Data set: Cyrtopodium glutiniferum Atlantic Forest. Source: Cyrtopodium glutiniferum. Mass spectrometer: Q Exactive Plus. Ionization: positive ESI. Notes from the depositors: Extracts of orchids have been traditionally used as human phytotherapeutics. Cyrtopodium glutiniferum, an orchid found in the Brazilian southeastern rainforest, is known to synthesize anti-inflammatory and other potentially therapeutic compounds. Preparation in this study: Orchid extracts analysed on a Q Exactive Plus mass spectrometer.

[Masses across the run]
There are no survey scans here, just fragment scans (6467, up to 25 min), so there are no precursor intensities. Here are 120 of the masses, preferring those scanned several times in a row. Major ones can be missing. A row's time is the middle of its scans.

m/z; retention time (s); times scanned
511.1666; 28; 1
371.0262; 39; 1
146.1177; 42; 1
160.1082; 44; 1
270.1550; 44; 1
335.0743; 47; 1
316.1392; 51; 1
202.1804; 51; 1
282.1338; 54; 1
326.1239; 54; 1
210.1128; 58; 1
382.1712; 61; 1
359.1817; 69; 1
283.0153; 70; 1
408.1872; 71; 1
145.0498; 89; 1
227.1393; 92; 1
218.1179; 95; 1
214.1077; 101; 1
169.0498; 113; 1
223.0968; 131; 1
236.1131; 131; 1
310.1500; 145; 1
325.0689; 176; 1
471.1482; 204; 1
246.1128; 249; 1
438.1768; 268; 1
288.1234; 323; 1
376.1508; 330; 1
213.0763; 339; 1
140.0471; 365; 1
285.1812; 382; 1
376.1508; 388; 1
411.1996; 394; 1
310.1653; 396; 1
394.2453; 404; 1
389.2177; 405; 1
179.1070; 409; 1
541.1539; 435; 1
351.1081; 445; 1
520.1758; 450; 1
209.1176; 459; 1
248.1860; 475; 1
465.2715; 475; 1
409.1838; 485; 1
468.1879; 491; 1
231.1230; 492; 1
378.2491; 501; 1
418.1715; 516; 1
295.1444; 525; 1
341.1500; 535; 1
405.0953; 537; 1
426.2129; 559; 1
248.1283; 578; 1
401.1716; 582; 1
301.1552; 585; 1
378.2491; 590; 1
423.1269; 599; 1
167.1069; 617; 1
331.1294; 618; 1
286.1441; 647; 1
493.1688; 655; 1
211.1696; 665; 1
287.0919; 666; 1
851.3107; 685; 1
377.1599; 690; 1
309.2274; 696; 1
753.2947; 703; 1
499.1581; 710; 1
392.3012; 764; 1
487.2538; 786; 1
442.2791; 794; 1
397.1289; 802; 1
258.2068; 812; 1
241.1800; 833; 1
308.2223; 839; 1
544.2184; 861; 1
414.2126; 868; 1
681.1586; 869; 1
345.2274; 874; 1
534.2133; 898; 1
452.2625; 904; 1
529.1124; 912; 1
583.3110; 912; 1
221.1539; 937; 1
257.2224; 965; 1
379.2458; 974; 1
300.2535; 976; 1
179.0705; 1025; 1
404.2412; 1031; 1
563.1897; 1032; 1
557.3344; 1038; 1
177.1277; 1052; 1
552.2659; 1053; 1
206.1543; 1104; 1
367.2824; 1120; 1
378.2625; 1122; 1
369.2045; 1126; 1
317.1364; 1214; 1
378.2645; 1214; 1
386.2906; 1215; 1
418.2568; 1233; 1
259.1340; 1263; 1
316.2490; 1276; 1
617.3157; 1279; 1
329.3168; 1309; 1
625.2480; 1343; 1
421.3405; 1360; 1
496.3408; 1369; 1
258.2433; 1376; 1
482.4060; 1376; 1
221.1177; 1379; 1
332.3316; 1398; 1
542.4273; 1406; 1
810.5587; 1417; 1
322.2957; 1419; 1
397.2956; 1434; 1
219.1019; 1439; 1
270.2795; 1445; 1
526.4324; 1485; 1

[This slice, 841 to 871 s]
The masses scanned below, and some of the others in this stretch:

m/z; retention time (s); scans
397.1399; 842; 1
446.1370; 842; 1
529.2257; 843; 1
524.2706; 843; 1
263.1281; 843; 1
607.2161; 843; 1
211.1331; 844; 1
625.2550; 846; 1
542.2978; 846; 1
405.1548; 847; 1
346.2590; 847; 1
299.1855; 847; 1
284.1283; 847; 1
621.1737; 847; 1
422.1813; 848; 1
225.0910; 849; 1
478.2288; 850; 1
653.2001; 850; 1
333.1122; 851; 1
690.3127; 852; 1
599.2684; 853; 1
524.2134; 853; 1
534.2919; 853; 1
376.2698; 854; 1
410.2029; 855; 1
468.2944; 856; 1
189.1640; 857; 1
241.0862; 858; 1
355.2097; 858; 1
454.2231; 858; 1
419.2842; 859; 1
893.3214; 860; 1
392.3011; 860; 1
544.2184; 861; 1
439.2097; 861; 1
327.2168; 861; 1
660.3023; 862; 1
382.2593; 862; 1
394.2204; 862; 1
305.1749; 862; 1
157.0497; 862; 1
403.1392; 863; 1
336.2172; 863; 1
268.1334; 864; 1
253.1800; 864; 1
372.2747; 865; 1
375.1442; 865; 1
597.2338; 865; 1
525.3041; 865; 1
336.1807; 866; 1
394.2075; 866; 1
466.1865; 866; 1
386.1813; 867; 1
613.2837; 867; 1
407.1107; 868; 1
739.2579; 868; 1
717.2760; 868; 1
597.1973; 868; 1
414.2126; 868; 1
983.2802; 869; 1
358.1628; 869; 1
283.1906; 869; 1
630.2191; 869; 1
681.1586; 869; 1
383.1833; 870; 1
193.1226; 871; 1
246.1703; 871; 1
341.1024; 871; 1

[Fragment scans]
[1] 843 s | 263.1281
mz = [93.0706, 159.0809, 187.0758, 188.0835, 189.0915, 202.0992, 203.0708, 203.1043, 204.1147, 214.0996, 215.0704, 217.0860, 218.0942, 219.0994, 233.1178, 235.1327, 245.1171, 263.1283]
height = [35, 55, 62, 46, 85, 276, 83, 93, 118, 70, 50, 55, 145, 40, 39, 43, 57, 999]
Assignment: The ion is C15H19O4+.
Assigned peaks: 263.1283 precursor | 233.1178 C14H17O3+ (loss of CH2O) | 218.0942 C13H14O3+• | 215.0704 C13H11O3+ | 214.0996 C14H14O2+• | 204.1147 C13H16O2+• | 203.0708 C12H11O3+ (loss of C3H8O) | 202.0992 C13H14O2+• | 189.0915 C12H13O2+ (loss of C3H6O2) | 188.0835 C12H12O2+• | 187.0758 C12H11O2+ (loss of C3H8O2) | 159.0809 C11H11O+ | 93.0706 C7H9+

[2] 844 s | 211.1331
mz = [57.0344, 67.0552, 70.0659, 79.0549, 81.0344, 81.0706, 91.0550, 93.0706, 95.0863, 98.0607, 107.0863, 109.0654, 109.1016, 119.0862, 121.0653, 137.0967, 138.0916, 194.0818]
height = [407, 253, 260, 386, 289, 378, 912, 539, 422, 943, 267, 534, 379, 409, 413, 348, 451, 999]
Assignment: Fragments with one fitting formula: 138.0916 C8H12NO+, 137.0967 C9H13O+, 121.0653 C8H9O+, 119.0862 C9H11+, 109.1016 C8H13+, 109.0654 C7H9O+, 107.0863 C8H11+, 95.0863 C7H11+, 93.0706 C7H9+, 91.0550 C7H7+, 81.0706 C6H9+, 79.0549 C6H7+. No confident formula. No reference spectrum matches.

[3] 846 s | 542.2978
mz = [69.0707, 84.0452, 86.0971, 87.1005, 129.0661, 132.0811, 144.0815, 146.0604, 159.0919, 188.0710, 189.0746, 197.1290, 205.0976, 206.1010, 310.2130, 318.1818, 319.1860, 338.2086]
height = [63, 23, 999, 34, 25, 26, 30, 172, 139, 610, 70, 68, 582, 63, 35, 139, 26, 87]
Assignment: Likely formula C28H39N5O6 ([M+H]+, ion C28H40N5O6+).
Assigned peaks: 338.2086 C17H28N3O4+ | 318.1818 C17H24N3O3+ | 205.0976 C11H13N2O2+ | 197.1290 C10H17N2O2+ | 188.0710 C11H10NO2+ | 159.0919 C10H11N2+ | 146.0604 C9H8NO+ | 86.0971 C5H12N+ | 69.0707 C5H9+

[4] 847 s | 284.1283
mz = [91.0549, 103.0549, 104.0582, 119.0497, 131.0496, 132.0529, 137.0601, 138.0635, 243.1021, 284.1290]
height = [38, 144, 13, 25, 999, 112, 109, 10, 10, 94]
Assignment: The ion is C17H18NO3+.
Assigned peaks: 284.1290 precursor | 137.0601 C8H9O2+ | 131.0496 C9H7O+ | 103.0549 C8H7+

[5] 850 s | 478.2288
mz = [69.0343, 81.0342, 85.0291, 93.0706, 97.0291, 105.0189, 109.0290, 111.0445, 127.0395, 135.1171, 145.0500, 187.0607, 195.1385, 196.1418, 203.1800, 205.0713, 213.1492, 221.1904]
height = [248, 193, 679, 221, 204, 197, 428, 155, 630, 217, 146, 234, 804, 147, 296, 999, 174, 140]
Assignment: Likely formula C21H32O11 ([M+NH4]+, ion C21H36NO11+).
Assigned peaks: 221.1904 C15H25O+ | 213.1492 C12H21O3+ | 205.0713 C8H13O6+ | 203.1800 C15H23+ | 195.1385 C12H19O2+ | 187.0607 C8H11O5+ | 145.0500 C6H9O4+ | 135.1171 C10H15+ | 127.0395 C6H7O3+ | 111.0445 C6H7O2+ | 109.0290 C6H5O2+ | 105.0189 C3H5O4+ | 97.0291 C5H5O2+ | 93.0706 C7H9+ | 85.0291 C4H5O2+ | 81.0342 C5H5O+ | 69.0343 C4H5O+

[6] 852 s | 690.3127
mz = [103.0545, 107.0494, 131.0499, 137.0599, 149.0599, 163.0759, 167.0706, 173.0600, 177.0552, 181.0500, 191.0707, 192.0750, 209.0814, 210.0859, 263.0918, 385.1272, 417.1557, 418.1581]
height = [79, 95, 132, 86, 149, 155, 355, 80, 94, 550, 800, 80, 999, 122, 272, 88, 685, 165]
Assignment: Likely formula C35H44O13 ([M+NH4]+, ion C35H48NO13+).
Assigned peaks: 417.1557 C22H25O8+ | 263.0918 C14H15O5+ | 209.0814 C11H13O4+ | 191.0707 C11H11O3+ | 181.0500 C9H9O4+ | 177.0552 C10H9O3+ | 173.0600 C11H9O2+ | 167.0706 C9H11O3+ | 163.0759 C10H11O2+ | 149.0599 C9H9O2+ | 137.0599 C8H9O2+ | 131.0499 C9H7O+ | 107.0494 C7H7O+ | 103.0545 C8H7+

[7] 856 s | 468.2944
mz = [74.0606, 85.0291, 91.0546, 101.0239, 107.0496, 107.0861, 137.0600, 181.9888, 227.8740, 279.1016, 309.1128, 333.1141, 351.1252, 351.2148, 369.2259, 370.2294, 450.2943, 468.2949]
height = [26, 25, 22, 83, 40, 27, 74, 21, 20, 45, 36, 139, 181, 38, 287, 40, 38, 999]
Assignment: Fragments with one fitting formula: 107.0861 C8H11+, 107.0496 C7H7O+, 101.0239 C4H5O3+, 91.0546 C7H7+, 85.0291 C4H5O2+, 74.0606 C3H8NO+. No confident formula. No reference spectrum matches.

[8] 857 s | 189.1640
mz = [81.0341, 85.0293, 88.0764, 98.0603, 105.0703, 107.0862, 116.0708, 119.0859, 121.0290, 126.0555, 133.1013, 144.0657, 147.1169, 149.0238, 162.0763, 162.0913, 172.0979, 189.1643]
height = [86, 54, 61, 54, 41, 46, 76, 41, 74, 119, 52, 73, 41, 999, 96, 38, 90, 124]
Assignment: Best ion formula, uncertain: C14H21+. This spectrum alone may not be enough to confirm it. Much of the strong signal is not assigned to this ion.

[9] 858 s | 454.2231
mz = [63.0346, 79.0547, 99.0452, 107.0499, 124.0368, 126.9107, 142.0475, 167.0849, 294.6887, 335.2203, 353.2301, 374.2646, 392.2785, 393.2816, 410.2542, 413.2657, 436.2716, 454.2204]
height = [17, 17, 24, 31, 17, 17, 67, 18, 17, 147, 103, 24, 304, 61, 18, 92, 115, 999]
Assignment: Fragments with one fitting formula: 107.0499 C7H7O+, 79.0547 C6H7+. No confident formula. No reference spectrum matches.

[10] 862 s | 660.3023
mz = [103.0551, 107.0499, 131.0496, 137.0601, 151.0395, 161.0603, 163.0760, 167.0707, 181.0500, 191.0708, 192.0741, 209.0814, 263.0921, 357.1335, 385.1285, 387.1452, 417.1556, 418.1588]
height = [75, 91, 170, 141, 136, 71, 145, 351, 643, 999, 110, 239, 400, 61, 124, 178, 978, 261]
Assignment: Likely formula C34H42O12 ([M+NH4]+, ion C34H46NO12+). Class: Furanoid lignans.
Ranked candidates for C34H42O12 [M+NH4]+: CCOC(c1ccc(O)c(OC)c1)C(CO)Oc1c(OC)cc(C2OCC3C(c4cc(OC)c(O)c(OC)c4)OCC23)cc1OC (in silico): 10% | something else: 90%
Assigned peaks: 417.1556 C22H25O8+ | 387.1452 C21H23O7+ | 263.0921 C14H15O5+ | 209.0814 C11H13O4+ | 191.0708 C11H11O3+ | 181.0500 C9H9O4+ | 167.0707 C9H11O3+ | 163.0760 C10H11O2+ | 161.0603 C10H9O2+ | 151.0395 C8H7O3+ | 137.0601 C8H9O2+ | 131.0496 C9H7O+ | 107.0499 C7H7O+ | 103.0551 C8H7+

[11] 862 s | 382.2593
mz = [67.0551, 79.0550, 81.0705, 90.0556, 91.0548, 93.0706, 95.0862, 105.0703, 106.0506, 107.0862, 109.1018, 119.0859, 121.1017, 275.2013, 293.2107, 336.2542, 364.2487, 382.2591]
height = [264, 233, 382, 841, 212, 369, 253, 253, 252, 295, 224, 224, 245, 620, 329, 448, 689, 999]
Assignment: The ion is C21H36NO5+.
Assigned peaks: 382.2591 precursor | 336.2542 C20H34NO3+ (loss of CH2O2) | 275.2013 C18H27O2+ | 121.1017 C9H13+ | 119.0859 C9H11+ | 109.1018 C8H13+ | 107.0862 C8H11+ | 106.0506 C3H8NO3+ | 105.0703 C8H9+ | 95.0862 C7H11+ | 93.0706 C7H9+ | 91.0548 C7H7+ | 90.0556 C3H8NO2+ | 81.0705 C6H9+ | 79.0550 C6H7+ | 67.0551 C5H7+

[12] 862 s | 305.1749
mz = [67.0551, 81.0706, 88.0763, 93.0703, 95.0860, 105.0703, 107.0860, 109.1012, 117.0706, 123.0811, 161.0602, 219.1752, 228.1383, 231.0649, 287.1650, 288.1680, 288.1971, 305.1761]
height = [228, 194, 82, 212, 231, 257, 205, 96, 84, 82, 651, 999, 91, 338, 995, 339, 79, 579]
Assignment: Best ion formula, uncertain: C18H25O4+. This spectrum alone may not be enough to confirm it.
Assigned peaks: 305.1761 precursor | 287.1650 C18H23O3+ (loss of H2O) | 219.1752 C15H23O+ (loss of C3H2O3) | 161.0602 C10H9O2+ | 123.0811 C8H11O+ | 117.0706 C9H9+ | 109.1012 C8H13+ | 107.0860 C8H11+ | 105.0703 C8H9+ | 95.0860 C7H11+ | 93.0703 C7H9+ | 81.0706 C6H9+ | 67.0551 C5H7+

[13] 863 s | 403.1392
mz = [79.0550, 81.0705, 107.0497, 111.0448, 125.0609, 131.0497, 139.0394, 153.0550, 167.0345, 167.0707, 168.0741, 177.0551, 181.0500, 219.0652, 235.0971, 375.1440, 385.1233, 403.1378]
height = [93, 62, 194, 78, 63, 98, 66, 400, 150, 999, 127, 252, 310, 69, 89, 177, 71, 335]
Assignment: The ion is C21H23O8+.
Assigned peaks: 403.1378 precursor | 235.0971 C13H15O4+ | 181.0500 C9H9O4+ | 177.0551 C10H9O3+ | 167.0707 C9H11O3+ | 167.0345 C8H7O4+ | 153.0550 C8H9O3+ | 139.0394 C7H7O3+ | 131.0497 C9H7O+ | 125.0609 C7H9O2+ | 111.0448 C6H7O2+ | 107.0497 C7H7O+ | 81.0705 C6H9+ | 79.0550 C6H7+

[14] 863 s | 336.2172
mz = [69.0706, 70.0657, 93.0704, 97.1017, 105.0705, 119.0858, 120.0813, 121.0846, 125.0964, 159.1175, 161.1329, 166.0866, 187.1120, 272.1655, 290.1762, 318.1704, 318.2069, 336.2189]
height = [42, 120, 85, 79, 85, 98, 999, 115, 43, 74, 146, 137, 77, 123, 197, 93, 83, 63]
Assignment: Likely formula C19H29NO4 ([M+H]+, ion C19H30NO4+).
Ranked candidates for C19H29NO4 [M+H]+: O=C(CCCCCCCCCO)NC(Cc1ccccc1)C(=O)O (in silico): 7% | C10:0 N-Acyl Tyrosine, CCCCCCCCCC(=O)NC(Cc1ccc(O)cc1)C(=O)O: 3% | something else: 90%
Assigned peaks: 336.2189 precursor | 290.1762 C17H24NO3+ (loss of C2H6O) | 272.1655 C17H22NO2+ | 187.1120 C13H15O+ | 166.0866 C9H12NO2+ | 161.1329 C12H17+ | 159.1175 C12H15+ | 125.0964 C8H13O+ | 120.0813 C8H10N+ | 119.0858 C9H11+ | 105.0705 C8H9+ | 97.1017 C7H13+ | 93.0704 C7H9+ | 70.0657 C4H8N+ | 69.0706 C5H9+

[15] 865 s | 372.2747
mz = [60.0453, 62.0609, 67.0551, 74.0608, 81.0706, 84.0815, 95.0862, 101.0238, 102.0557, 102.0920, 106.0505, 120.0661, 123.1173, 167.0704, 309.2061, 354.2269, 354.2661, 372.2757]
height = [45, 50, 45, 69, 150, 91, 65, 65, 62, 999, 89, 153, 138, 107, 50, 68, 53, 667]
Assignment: The ion is C20H38NO5+.
Assigned peaks: 372.2757 precursor | 354.2661 C20H36NO4+ (loss of H2O) | 167.0704 C9H11O3+ | 123.1173 C9H15+ | 120.0661 C4H10NO3+ | 106.0505 C3H8NO3+ | 102.0920 C5H12NO+ | 102.0557 C4H8NO2+ | 101.0238 C4H5O3+ | 95.0862 C7H11+ | 84.0815 C5H10N+ | 81.0706 C6H9+ | 74.0608 C3H8NO+ | 67.0551 C5H7+ | 62.0609 C2H8NO+ | 60.0453 C2H6NO+

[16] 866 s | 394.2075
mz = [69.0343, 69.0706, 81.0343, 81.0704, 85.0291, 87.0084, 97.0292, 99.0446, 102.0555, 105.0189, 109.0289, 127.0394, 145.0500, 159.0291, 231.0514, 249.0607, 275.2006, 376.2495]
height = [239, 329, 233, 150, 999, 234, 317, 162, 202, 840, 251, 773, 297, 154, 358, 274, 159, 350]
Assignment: The ion is C17H32NO9+.
Assigned peaks: 159.0291 C6H7O5+ | 145.0500 C6H9O4+ | 127.0394 C6H7O3+ | 109.0289 C6H5O2+ | 105.0189 C3H5O4+ | 99.0446 C5H7O2+ | 97.0292 C5H5O2+ | 87.0084 C3H3O3+ | 85.0291 C4H5O2+ | 81.0704 C6H9+ | 81.0343 C5H5O+ | 69.0706 C5H9+ | 69.0343 C4H5O+

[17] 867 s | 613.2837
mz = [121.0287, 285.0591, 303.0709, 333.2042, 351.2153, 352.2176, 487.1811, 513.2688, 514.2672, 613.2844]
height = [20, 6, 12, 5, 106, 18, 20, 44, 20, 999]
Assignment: Likely formula C28H46O13 ([M+Na]+, ion C28H46NaO13+).
Assigned peaks: 613.2844 precursor | 513.2688 C24H42NaO10+ | 487.1811 C20H32NaO12+ | 351.2153 C18H32NaO5+ | 303.0709 C10H16NaO9+ | 285.0591 C10H14NaO8+ | 121.0287 C7H5O2+

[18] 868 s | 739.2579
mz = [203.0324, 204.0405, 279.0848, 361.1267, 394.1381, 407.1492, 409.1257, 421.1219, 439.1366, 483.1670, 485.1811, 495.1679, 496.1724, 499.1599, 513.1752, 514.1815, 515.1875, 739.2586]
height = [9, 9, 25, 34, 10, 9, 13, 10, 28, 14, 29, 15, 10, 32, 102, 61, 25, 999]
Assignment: Likely formula C36H44O15 ([M+Na]+, ion C36H44NaO15+).
Assigned peaks: 739.2586 precursor | 513.1752 C25H30NaO10+ | 499.1599 C24H28NaO10+ | 495.1679 C27H27O9+ | 485.1811 C24H30NaO9+ | 483.1670 C26H27O9+ | 421.1219 C13H25O15+ | 407.1492 C22H24NaO6+ | 361.1267 C17H22NaO7+ | 279.0848 C12H16NaO6+ | 203.0324 C9H8NaO4+

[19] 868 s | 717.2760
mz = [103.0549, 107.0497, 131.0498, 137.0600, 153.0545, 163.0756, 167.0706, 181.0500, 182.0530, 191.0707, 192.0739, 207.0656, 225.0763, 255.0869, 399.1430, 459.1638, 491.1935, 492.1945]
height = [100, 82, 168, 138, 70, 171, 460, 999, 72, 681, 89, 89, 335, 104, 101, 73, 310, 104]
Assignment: Comes out with scan 18, and together they fit one molecule, C36H44O15, as [M+Na]+ there and [M+H]+ here. So this ion is probably C36H45O15+.
Assigned peaks: 491.1935 C25H31O10+ | 255.0869 C12H15O6+ | 225.0763 C11H13O5+ | 207.0656 C11H11O4+ | 191.0707 C11H11O3+ | 181.0500 C9H9O4+ | 167.0706 C9H11O3+ | 163.0756 C10H11O2+ | 153.0545 C8H9O3+ | 137.0600 C8H9O2+ | 131.0498 C9H7O+ | 107.0497 C7H7O+ | 103.0549 C8H7+

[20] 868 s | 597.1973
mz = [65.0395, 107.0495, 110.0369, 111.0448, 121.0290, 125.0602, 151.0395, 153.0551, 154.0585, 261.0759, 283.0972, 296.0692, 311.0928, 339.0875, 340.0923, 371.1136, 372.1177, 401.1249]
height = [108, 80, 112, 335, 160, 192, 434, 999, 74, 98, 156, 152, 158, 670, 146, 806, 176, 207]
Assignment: Best ion formula, uncertain: C31H33O12+.
Assigned peaks: 401.1249 C21H21O8+ | 371.1136 C20H19O7+ | 339.0875 C19H15O6+ | 311.0928 C18H15O5+ | 296.0692 C17H12O5+• | 283.0972 C17H15O4+ | 153.0551 C8H9O3+ | 151.0395 C8H7O3+ | 125.0602 C7H9O2+ | 121.0290 C7H5O2+ | 111.0448 C6H7O2+ | 110.0369 C6H6O2+• | 107.0495 C7H7O+ | 65.0395 C5H5+

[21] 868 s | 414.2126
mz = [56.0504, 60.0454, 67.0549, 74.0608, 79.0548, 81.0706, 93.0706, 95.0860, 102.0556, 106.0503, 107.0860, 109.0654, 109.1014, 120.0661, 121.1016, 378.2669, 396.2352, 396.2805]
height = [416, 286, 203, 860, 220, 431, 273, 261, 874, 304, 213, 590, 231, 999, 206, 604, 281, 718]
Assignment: Fragments with one fitting formula: 121.1016 C9H13+, 120.0661 C4H10NO3+, 109.1014 C8H13+, 109.0654 C7H9O+, 107.0860 C8H11+, 106.0503 C3H8NO3+, 102.0556 C4H8NO2+, 95.0860 C7H11+, 93.0706 C7H9+, 81.0706 C6H9+, 79.0548 C6H7+, 74.0608 C3H8NO+, 67.0549 C5H7+. Tentative formulas, best first: C20H32NO8+, score 0.44. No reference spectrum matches.

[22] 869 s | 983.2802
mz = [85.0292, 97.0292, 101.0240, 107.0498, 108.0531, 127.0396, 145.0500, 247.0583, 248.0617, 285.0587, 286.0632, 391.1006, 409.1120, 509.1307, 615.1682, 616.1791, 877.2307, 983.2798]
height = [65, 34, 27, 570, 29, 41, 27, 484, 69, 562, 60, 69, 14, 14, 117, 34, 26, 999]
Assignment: Fragments with one fitting formula: 127.0396 C6H7O3+, 107.0498 C7H7O+, 97.0292 C5H5O2+, 85.0292 C4H5O2+. No confident formula. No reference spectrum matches.

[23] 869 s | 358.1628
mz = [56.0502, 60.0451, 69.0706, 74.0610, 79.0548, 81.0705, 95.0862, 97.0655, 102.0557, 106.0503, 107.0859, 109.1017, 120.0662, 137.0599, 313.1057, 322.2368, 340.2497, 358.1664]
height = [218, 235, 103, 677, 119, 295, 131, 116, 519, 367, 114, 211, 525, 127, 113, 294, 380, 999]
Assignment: Mass differences fit C2H7N to 313.1057. Fragments with one fitting formula: 120.0662 C4H10NO3+, 109.1017 C8H13+, 107.0859 C8H11+, 106.0503 C3H8NO3+, 102.0557 C4H8NO2+, 97.0655 C6H9O+, 95.0862 C7H11+, 81.0705 C6H9+, 79.0548 C6H7+, 69.0706 C5H9+, 60.0451 C2H6NO+. No confident formula. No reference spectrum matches.

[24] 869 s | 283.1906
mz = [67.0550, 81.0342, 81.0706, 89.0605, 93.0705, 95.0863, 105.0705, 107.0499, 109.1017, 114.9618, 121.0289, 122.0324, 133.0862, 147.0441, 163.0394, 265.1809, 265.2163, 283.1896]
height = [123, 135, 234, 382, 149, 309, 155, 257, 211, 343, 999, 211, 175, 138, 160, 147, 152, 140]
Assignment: Likely formula C16H26O4 ([M+H]+, ion C16H27O4+).
Assigned peaks: 283.1896 precursor | 265.1809 C16H25O3+ (loss of H2O) | 147.0441 C9H7O2+ | 121.0289 C7H5O2+ | 109.1017 C8H13+ | 107.0499 C7H7O+ | 105.0705 C8H9+ | 95.0863 C7H11+ | 93.0705 C7H9+ | 81.0706 C6H9+ | 81.0342 C5H5O+ | 67.0550 C5H7+

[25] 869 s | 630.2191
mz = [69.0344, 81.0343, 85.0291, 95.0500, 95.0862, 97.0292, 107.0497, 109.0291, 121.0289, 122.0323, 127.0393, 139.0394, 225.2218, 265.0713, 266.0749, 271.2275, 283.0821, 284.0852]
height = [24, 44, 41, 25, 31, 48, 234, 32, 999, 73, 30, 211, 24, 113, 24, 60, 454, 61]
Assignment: Likely formula C31H32O13 ([M+NH4]+, ion C31H36NO13+).
Assigned peaks: 283.0821 C13H15O7+ | 265.0713 C13H13O6+ | 139.0394 C7H7O3+ | 121.0289 C7H5O2+ | 107.0497 C7H7O+ | 97.0292 C5H5O2+ | 85.0291 C4H5O2+ | 81.0343 C5H5O+

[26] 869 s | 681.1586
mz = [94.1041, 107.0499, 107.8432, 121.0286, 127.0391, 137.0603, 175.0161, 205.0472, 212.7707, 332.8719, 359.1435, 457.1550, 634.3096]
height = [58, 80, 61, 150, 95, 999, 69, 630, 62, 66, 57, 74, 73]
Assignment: Likely formula C32H34O14 ([M+K]+, ion C32H34KO14+). This ion alone may not settle the call.
Assigned peaks: 359.1435 C22H24KO2+ | 175.0161 C8H8KO2+ | 137.0603 C8H9O2+ | 127.0391 C6H7O3+ | 121.0286 C7H5O2+ | 107.0499 C7H7O+

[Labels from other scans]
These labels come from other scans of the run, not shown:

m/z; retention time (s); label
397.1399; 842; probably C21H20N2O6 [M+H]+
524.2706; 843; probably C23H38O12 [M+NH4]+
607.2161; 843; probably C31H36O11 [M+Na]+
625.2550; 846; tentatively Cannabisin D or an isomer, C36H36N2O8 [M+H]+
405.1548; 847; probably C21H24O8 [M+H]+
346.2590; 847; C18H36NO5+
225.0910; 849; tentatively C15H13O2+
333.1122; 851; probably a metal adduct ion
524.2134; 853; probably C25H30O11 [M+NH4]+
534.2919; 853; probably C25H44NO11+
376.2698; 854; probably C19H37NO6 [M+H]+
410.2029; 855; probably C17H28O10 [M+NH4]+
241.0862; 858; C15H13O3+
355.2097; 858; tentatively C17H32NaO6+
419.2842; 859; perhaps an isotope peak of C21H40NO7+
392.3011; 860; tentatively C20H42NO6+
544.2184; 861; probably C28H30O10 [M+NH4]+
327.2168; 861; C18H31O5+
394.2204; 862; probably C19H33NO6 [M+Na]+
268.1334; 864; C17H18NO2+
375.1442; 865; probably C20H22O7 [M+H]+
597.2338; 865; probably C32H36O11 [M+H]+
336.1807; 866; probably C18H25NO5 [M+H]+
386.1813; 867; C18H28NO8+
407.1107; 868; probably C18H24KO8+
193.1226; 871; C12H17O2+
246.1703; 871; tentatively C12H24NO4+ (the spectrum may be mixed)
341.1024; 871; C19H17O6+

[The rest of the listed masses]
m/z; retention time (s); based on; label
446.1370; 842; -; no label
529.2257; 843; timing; probably [M+Na]+ of the molecule that gives 524.2706 (C23H38O12)
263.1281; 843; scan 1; C15H19O4+
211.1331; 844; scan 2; no label
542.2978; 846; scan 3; probably C28H39N5O6 [M+H]+
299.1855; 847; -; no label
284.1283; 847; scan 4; C17H18NO3+
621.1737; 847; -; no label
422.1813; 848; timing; probably [M+NH4]+ of the molecule that gives 405.1548 (C21H24O8)
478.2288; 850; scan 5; probably C21H32O11 [M+NH4]+
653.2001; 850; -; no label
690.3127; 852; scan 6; probably C35H44O13 [M+NH4]+
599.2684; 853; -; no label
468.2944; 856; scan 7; no label
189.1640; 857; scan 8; tentatively C14H21+ (the spectrum may be mixed)
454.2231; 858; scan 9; no label
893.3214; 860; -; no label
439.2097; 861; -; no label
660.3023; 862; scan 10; probably C34H42O12 [M+NH4]+
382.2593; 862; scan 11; C21H36NO5+
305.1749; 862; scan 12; tentatively C18H25O4+
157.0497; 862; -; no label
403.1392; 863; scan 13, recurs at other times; C21H23O8+ (perhaps background, or a peak's tail)
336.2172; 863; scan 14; probably C19H29NO4 [M+H]+
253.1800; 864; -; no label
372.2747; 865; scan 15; C20H38NO5+
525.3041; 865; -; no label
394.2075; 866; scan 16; C17H32NO9+
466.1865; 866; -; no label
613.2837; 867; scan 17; probably C28H46O13 [M+Na]+
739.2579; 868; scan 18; probably C36H44O15 [M+Na]+
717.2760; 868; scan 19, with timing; probably [M+H]+ of the molecule that gives 739.2579 (C36H44O15)
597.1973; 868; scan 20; tentatively C31H33O12+
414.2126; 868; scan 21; no label
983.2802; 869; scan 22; no label
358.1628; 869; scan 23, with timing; probably [M+Na]+ of the molecule that gives 336.1807 (C18H25NO5)
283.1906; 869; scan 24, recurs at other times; probably C16H26O4 [M+H]+ (perhaps background, or a peak's tail)
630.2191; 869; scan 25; probably C31H32O13 [M+NH4]+
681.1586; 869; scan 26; probably C32H34O14 [M+K]+
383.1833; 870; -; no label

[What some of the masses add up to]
- At 843 s, 2 masses probably come from one molecule, C23H38O12: 524.2706 [M+NH4]+ and 529.2257 [M+Na]+.
- At 847 s, 2 masses probably come from one molecule, C21H24O8: 405.1548 [M+H]+ and 422.1813 [M+NH4]+.
- At 866 s, 2 masses probably come from one molecule, C18H25NO5: 336.1807 [M+H]+ and 358.1628 [M+Na]+.
- At 868 s, 2 masses probably come from one molecule, C36H44O15: 739.2579 [M+Na]+ and 717.2760 [M+H]+.